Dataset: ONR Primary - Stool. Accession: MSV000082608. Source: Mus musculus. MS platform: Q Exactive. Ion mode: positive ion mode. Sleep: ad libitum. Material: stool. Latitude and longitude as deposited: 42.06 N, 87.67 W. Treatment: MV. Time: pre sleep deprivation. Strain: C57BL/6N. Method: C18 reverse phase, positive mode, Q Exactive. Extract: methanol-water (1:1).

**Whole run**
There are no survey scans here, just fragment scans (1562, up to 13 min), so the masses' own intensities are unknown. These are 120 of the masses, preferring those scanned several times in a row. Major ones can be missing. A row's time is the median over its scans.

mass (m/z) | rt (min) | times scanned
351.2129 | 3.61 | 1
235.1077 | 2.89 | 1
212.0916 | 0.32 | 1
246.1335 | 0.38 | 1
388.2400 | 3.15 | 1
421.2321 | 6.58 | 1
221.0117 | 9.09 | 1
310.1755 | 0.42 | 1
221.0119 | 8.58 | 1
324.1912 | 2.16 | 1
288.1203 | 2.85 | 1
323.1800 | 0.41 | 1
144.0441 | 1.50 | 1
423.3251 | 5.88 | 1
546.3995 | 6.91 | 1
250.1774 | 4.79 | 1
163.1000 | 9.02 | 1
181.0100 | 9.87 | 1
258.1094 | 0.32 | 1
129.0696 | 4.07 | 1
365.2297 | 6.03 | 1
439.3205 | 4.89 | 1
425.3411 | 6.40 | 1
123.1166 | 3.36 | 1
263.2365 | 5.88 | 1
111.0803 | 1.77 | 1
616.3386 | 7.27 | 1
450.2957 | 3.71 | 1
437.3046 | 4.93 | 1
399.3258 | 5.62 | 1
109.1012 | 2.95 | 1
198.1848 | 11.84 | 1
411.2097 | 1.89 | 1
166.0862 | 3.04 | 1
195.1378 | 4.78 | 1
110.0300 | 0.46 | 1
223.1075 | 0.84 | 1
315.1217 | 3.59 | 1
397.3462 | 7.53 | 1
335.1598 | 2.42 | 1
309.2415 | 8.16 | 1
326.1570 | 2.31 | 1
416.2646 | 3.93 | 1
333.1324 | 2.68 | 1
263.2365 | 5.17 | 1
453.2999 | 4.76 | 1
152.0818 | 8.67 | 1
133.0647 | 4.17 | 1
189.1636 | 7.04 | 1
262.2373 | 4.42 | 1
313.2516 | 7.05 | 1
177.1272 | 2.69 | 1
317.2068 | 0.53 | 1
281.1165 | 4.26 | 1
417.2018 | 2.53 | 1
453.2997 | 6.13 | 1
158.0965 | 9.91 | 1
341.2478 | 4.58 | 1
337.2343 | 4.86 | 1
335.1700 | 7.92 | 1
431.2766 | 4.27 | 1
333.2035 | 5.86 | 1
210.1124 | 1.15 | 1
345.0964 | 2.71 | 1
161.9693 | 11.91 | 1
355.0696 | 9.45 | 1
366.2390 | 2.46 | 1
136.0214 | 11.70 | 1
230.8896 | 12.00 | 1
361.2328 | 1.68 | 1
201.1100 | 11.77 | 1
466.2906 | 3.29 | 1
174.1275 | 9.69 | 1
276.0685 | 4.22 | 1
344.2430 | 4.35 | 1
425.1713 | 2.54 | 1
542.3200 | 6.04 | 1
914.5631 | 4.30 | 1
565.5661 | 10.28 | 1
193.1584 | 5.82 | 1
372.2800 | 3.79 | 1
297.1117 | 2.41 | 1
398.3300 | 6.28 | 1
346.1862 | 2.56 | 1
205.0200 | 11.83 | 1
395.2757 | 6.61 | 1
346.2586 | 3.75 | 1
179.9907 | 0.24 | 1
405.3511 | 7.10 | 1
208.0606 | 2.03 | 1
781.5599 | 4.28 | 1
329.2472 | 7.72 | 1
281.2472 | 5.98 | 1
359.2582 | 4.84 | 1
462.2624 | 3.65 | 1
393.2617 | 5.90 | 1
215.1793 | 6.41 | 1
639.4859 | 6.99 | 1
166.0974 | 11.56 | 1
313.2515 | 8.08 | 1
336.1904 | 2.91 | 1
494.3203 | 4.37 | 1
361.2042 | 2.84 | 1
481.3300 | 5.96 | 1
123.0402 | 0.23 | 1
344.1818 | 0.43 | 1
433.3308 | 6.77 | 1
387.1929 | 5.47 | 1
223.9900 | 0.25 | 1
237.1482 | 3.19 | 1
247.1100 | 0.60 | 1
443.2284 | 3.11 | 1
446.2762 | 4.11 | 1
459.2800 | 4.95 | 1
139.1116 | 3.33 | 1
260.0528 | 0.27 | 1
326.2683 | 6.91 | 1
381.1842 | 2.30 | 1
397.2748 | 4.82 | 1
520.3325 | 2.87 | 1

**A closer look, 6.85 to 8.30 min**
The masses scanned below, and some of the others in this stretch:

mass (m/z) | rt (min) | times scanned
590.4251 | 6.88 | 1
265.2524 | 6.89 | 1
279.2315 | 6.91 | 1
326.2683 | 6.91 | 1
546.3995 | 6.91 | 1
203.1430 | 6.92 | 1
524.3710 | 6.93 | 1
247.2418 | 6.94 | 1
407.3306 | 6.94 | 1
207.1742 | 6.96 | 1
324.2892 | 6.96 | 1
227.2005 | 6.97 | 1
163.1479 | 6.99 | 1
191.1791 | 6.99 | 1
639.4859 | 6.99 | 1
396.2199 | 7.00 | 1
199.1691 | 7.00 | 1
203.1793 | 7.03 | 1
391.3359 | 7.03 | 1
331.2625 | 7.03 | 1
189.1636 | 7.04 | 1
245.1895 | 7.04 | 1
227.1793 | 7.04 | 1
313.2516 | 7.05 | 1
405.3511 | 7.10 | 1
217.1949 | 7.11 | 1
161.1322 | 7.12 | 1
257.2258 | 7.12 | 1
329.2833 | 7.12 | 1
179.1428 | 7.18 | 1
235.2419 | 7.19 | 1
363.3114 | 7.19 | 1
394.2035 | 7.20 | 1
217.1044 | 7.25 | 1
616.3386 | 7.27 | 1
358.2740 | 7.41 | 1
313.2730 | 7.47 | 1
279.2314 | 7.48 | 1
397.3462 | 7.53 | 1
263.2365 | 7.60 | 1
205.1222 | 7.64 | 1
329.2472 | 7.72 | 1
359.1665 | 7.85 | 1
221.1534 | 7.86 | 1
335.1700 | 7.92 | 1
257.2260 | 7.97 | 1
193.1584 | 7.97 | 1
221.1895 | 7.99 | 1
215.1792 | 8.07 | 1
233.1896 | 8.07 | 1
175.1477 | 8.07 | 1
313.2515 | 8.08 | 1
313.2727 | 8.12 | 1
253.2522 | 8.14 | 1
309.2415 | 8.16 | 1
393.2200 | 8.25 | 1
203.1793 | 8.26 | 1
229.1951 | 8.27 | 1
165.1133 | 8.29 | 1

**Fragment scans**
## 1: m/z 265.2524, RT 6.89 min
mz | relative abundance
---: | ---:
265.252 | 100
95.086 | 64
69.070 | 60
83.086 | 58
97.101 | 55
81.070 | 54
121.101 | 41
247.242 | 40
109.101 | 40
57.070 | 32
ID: Lipid FA 18:1 (C18H34O2, [M+H-H2O]+), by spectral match. The chain is known only by its carbons and double bonds. (fatty acid).
Peaks: 57.070 C4H9+; 69.070 C5H9+ loss of C13H24O; 81.070 C6H9+ loss of C12H24O; 83.086 C6H11+ loss of C12H22O; 95.086 C7H11+ loss of C11H22O; 97.101 C7H13+ loss of C11H20O; 109.101 C8H13+ loss of C10H20O; 121.101 C9H13+ loss of C9H20O; 247.242 C18H31+ loss of H2O; 265.252 C18H33O+ precursor

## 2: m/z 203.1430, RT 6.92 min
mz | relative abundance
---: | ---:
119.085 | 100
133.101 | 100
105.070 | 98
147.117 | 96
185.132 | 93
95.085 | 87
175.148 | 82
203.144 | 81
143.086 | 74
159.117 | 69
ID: The ion is C14H19O+. (p = 1.00).
Peaks: 95.085 C7H11+ loss of C7H8O; 105.070 C8H9+ loss of C6H10O; 119.085 C9H11+ loss of C5H8O; 133.101 C10H13+ loss of C4H6O; 143.086 C11H11+ loss of C3H8O; 147.117 C11H15+ loss of C3H4O; 159.117 C12H15+ loss of C2H4O; 175.148 C13H19+ loss of CO; 185.132 C14H17+ loss of H2O; 203.144 C14H19O+ precursor

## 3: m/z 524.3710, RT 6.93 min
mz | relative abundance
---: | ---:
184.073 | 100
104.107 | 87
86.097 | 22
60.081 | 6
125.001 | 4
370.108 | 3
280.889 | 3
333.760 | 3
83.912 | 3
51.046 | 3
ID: LPC 18:0, C26H54NO7P, [M+H]+; lysophosphatidylcholine by its class-specific fragments.
Peaks: 60.081 C3H10N+; 86.097 C5H12N+; 104.107 C5H14NO+; 184.073 C5H15NO4P+

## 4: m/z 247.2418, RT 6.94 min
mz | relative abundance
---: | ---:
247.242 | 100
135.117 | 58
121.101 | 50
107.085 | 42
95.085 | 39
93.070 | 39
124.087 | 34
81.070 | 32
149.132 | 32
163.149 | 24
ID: Appears at about the same time as scan 1, and the two masses fit one molecule, C18H34O2, as [M+H-H2O]+ there and [M+H-2H2O]+ here. So this ion is probably C18H31+.
Peaks: 81.070 C6H9+ loss of C12H22; 93.070 C7H9+ loss of C11H22; 95.085 C7H11+ loss of C11H20; 107.085 C8H11+ loss of C10H20; 121.101 C9H13+ loss of C9H18; 135.117 C10H15+ loss of C8H16; 149.132 C11H17+ loss of C7H14; 163.149 C12H19+ loss of C6H12; 247.242 C18H31+ precursor

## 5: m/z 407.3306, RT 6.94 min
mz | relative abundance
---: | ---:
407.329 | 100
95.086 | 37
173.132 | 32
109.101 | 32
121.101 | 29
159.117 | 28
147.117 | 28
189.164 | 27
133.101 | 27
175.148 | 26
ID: The ion is C29H43O+. (p = 0.94). Likely class: Prenol lipids.
Peaks: 95.086 C7H11+; 109.101 C8H13+; 121.101 C9H13+; 133.101 C10H13+; 147.117 C11H15+; 159.117 C12H15+; 173.132 C13H17+; 175.148 C13H19+; 189.164 C14H21+; 407.329 C29H43O+ precursor

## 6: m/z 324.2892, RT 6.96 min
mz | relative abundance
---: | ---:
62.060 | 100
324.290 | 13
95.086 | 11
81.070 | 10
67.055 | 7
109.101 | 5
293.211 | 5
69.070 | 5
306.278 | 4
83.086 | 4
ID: Lipid NAE 18:2 (C20H37NO2, [M+H]+); chains and positions are not fixed. (p = 0.98).
Peaks: 62.060 C2H8NO+; 67.055 C5H7+; 69.070 C5H9+; 81.070 C6H9+; 95.086 C7H11+; 109.101 C8H13+; 306.278 C20H36NO+ loss of H2O; 324.290 C20H38NO2+ precursor

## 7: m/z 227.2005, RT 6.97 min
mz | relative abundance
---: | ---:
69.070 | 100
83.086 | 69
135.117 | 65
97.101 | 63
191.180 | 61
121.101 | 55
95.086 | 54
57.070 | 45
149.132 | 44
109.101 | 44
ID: The ion is C14H27O2+. (p = 1.00).
Peaks: 57.070 C4H9+ loss of C10H18O2; 69.070 C5H9+ loss of C9H18O2; 83.086 C6H11+ loss of C8H16O2; 95.086 C7H11+ loss of C7H16O2; 97.101 C7H13+ loss of C7H14O2; 109.101 C8H13+ loss of C6H14O2; 121.101 C9H13+; 149.132 C11H17+; 191.180 C14H23+ loss of 2 H2O

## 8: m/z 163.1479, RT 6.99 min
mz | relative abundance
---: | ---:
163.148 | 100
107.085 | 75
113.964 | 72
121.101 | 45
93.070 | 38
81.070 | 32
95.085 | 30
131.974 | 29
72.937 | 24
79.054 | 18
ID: The ion is C12H19+. (p = 0.99).
Peaks: 79.054 C6H7+ loss of C6H12; 81.070 C6H9+ loss of C6H10; 93.070 C7H9+ loss of C5H10; 95.085 C7H11+ loss of C5H8; 107.085 C8H11+ loss of C4H8; 121.101 C9H13+ loss of C3H6; 163.148 C12H19+ precursor

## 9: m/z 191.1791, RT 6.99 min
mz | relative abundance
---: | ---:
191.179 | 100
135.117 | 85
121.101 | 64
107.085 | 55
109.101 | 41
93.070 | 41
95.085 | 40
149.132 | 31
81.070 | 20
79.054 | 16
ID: The ion is C14H23+. (p = 1.00).
Peaks: 79.054 C6H7+ loss of C8H16; 81.070 C6H9+ loss of C8H14; 93.070 C7H9+ loss of C7H14; 95.085 C7H11+ loss of C7H12; 107.085 C8H11+ loss of C6H12; 109.101 C8H13+ loss of C6H10; 121.101 C9H13+ loss of C5H10; 135.117 C10H15+ loss of C4H8; 149.132 C11H17+ loss of C3H6; 191.179 C14H23+ precursor

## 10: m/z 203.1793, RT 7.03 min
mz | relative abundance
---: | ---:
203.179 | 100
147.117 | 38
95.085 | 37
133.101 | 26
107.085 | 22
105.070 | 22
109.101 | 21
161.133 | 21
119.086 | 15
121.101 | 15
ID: The ion is C15H23+. (p = 1.00).
Peaks: 95.085 C7H11+ loss of C8H12; 105.070 C8H9+ loss of C7H14; 107.085 C8H11+ loss of C7H12; 109.101 C8H13+ loss of C7H10; 119.086 C9H11+ loss of C6H12; 121.101 C9H13+ loss of C6H10; 133.101 C10H13+ loss of C5H10; 147.117 C11H15+ loss of C4H8; 161.133 C12H17+ loss of C3H6; 203.179 C15H23+ precursor

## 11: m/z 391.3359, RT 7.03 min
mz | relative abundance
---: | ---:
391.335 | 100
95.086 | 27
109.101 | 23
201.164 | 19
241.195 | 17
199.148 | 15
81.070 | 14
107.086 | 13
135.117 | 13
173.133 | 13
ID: The ion is C29H43+. This ion alone may not settle the call. (p = 0.92).
Peaks: 81.070 C6H9+; 95.086 C7H11+; 107.086 C8H11+; 109.101 C8H13+; 135.117 C10H15+; 173.133 C13H17+; 199.148 C15H19+ loss of C14H24; 201.164 C15H21+ loss of C14H22; 241.195 C18H25+ loss of C11H18; 391.335 C29H43+ precursor

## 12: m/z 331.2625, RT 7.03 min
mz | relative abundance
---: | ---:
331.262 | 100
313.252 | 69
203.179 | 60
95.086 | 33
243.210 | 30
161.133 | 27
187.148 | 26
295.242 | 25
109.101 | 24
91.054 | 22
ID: The ion is C22H35O2+. (p = 0.99).
Peaks: 91.054 C7H7+; 95.086 C7H11+; 109.101 C8H13+; 161.133 C12H17+ loss of C10H18O2; 187.148 C14H19+ loss of C8H16O2; 203.179 C15H23+ loss of C7H12O2; 243.210 C18H27+ loss of C4H8O2; 295.242 C22H31+ loss of 2 H2O; 313.252 C22H33O+ loss of H2O; 331.262 C22H35O2+ precursor

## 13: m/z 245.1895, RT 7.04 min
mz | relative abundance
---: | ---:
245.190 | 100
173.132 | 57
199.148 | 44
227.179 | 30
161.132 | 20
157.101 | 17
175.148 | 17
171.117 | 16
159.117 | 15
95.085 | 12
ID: The ion is C17H25O+. (p = 0.99).
Peaks: 95.085 C7H11+ loss of C10H14O; 157.101 C12H13+ loss of C5H12O; 159.117 C12H15+ loss of C5H10O; 161.132 C12H17+ loss of C5H8O; 171.117 C13H15+ loss of C4H10O; 173.132 C13H17+ loss of C4H8O; 175.148 C13H19+ loss of C4H6O; 199.148 C15H19+ loss of C2H6O; 227.179 C17H23+ loss of H2O; 245.190 C17H25O+ precursor

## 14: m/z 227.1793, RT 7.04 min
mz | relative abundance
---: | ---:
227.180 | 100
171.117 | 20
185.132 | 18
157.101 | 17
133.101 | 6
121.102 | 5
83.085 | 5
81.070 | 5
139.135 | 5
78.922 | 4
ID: The ion is C17H23+. (p = 0.99).
Ranked candidates for C17H22 [M+H]+: 1,1,4a,6-tetramethyl-3,4-dihydro-2H-fluorene, Cc1ccc2c(c1)C1(C)CCCC(C)(C)C1=C2 (11%); CC12CC3C4CC5C6C7CC(C1)(C36)C(C4C2)C57 (in silico) (7%); CC12CC34CC5CC1C3C13CC(CC2C5C1)C34 (4%); CC1CC12CC21CC12CC21CC12CC21CC1C (3%); something else (75%)
Peaks: 81.070 C6H9+ loss of C11H14; 83.085 C6H11+ loss of C11H12; 121.102 C9H13+ loss of C8H10; 133.101 C10H13+ loss of C7H10; 157.101 C12H13+ loss of C5H10; 171.117 C13H15+ loss of C4H8; 185.132 C14H17+ loss of C3H6; 227.180 C17H23+ precursor

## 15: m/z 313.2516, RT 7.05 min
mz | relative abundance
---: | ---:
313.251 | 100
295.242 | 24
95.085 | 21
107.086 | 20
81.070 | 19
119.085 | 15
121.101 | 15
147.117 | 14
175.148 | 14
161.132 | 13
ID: The ion is C22H33O+. (p = 0.98).
Peaks: 81.070 C6H9+; 95.085 C7H11+; 107.086 C8H11+; 119.085 C9H11+ loss of C13H22O; 121.101 C9H13+ loss of C13H20O; 147.117 C11H15+ loss of C11H18O; 161.132 C12H17+ loss of C10H16O; 175.148 C13H19+ loss of C9H14O; 295.242 C22H31+ loss of H2O; 313.251 C22H33O+ precursor

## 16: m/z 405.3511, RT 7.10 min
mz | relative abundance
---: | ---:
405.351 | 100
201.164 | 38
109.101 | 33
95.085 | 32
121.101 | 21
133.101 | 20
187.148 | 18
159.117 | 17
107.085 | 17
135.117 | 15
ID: The ion is C30H45+. (p = 0.98).
Peaks: 95.085 C7H11+; 107.085 C8H11+; 109.101 C8H13+; 121.101 C9H13+; 133.101 C10H13+; 135.117 C10H15+; 159.117 C12H15+; 187.148 C14H19+; 201.164 C15H21+; 405.351 C30H45+ precursor

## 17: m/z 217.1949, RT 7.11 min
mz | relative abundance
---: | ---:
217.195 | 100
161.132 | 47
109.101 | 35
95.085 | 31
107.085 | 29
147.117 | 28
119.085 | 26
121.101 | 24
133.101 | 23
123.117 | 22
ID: The ion is C16H25+. (p = 1.00).
Peaks: 95.085 C7H11+ loss of C9H14; 107.085 C8H11+ loss of C8H14; 109.101 C8H13+ loss of C8H12; 119.085 C9H11+ loss of C7H14; 121.101 C9H13+ loss of C7H12; 123.117 C9H15+ loss of C7H10; 133.101 C10H13+ loss of C6H12; 147.117 C11H15+ loss of C5H10; 161.132 C12H17+ loss of C4H8; 217.195 C16H25+ precursor

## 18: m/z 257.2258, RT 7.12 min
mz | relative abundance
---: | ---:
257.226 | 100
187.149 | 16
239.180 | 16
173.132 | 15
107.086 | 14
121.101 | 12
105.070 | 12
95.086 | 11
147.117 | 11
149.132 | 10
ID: The ion is C19H29+. (p = 1.00).
Peaks: 95.086 C7H11+ loss of C12H18; 105.070 C8H9+ loss of C11H20; 107.086 C8H11+ loss of C11H18; 121.101 C9H13+ loss of C10H16; 147.117 C11H15+ loss of C8H14; 149.132 C11H17+ loss of C8H12; 173.132 C13H17+ loss of C6H12; 187.149 C14H19+ loss of C5H10; 257.226 C19H29+ precursor

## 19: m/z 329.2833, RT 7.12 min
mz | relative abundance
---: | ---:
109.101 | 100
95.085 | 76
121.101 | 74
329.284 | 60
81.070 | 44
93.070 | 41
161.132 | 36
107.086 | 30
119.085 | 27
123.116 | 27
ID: The ion is C23H37O+. (p = 0.92).
Peaks: 81.070 C6H9+; 93.070 C7H9+; 95.085 C7H11+; 107.086 C8H11+; 109.101 C8H13+; 119.085 C9H11+; 121.101 C9H13+; 123.116 C9H15+; 161.132 C12H17+ loss of C11H20O; 329.284 C23H37O+ precursor

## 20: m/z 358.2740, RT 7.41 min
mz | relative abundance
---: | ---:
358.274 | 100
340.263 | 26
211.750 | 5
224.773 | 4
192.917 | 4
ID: The ion is C23H36NO2+. (p = 0.93).
Ranked candidates for C23H35NO2 [M+H]+: 2-(12-hydroxy-12-methyltridecyl)-1H-quinolin-4-one, CC(C)(O)CCCCCCCCCCCc1cc(=O)c2ccccc2[nH]1 (11%); something else (89%)
Peaks: 340.263 C23H34NO+ loss of H2O; 358.274 C23H36NO2+ precursor

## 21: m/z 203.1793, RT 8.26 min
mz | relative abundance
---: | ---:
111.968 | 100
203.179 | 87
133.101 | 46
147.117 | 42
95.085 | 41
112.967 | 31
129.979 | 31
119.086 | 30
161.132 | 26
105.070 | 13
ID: The ion is C15H23+. (p = 1.00).
Peaks: 95.085 C7H11+ loss of C8H12; 105.070 C8H9+ loss of C7H14; 119.086 C9H11+ loss of C6H12; 133.101 C10H13+ loss of C5H10; 147.117 C11H15+ loss of C4H8; 161.132 C12H17+ loss of C3H6; 203.179 C15H23+ precursor

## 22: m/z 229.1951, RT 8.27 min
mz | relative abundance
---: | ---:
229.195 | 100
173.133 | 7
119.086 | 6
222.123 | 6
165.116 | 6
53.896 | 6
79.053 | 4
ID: Best ion formula, uncertain: C17H25+. (p = 0.64).
Peaks: 79.053 C6H7+ loss of C11H18; 119.086 C9H11+ loss of C8H14; 173.133 C13H17+ loss of C4H8; 229.195 C17H25+ precursor

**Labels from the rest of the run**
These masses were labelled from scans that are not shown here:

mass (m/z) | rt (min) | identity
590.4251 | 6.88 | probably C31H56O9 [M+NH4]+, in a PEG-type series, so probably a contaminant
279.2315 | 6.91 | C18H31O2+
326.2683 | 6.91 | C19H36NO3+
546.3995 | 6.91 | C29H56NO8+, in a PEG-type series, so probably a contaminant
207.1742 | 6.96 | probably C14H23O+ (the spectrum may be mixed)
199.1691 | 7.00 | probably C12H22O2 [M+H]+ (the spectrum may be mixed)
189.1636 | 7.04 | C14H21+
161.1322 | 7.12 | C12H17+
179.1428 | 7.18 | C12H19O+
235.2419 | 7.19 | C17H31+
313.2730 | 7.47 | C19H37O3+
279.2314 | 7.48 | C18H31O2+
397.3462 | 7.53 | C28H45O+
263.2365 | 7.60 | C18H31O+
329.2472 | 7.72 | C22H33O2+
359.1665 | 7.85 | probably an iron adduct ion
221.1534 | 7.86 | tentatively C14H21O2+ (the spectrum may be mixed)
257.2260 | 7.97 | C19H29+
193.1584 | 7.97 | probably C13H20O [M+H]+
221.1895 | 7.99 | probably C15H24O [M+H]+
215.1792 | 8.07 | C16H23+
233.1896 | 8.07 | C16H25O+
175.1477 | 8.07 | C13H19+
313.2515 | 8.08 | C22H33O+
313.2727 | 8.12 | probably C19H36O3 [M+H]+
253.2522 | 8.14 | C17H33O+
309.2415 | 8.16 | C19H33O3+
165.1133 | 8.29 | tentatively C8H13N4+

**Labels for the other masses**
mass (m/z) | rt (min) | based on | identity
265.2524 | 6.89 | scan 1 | putatively FA 18:1, C18H34O2 [M+H-H2O]+
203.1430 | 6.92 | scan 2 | C14H19O+
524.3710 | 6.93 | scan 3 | LPC 18:0, C26H54NO7P [M+H]+
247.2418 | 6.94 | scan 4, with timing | probably [M+H-2H2O]+ of the molecule that gives 265.2524 (putatively FA 18:1)
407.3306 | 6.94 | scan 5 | C29H43O+
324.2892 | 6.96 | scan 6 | NAE 18:2, C20H37NO2 [M+H]+
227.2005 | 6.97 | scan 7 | C14H27O2+
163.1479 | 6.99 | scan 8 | C12H19+
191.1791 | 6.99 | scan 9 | C14H23+
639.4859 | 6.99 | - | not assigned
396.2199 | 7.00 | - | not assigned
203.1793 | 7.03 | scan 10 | C15H23+
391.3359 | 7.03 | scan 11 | probably C29H43+
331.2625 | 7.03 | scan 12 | C22H35O2+
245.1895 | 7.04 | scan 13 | C17H25O+
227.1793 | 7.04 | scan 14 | C17H23+
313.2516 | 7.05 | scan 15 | C22H33O+
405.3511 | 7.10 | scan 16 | C30H45+
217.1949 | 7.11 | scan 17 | C16H25+
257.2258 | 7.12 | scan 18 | C19H29+
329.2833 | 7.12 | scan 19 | C23H37O+
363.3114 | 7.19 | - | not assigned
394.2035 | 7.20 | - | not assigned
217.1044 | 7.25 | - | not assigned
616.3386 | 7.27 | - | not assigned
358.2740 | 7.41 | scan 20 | C23H36NO2+
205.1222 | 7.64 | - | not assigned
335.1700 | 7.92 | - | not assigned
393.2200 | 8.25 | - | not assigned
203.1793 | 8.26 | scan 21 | C15H23+
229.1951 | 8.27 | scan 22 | tentatively C17H25+

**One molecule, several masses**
- At 6.89 min, 2 masses probably come from one molecule, putatively FA 18:1 (C18H34O2): 265.2524 [M+H-H2O]+ and 247.2418 [M+H-2H2O]+.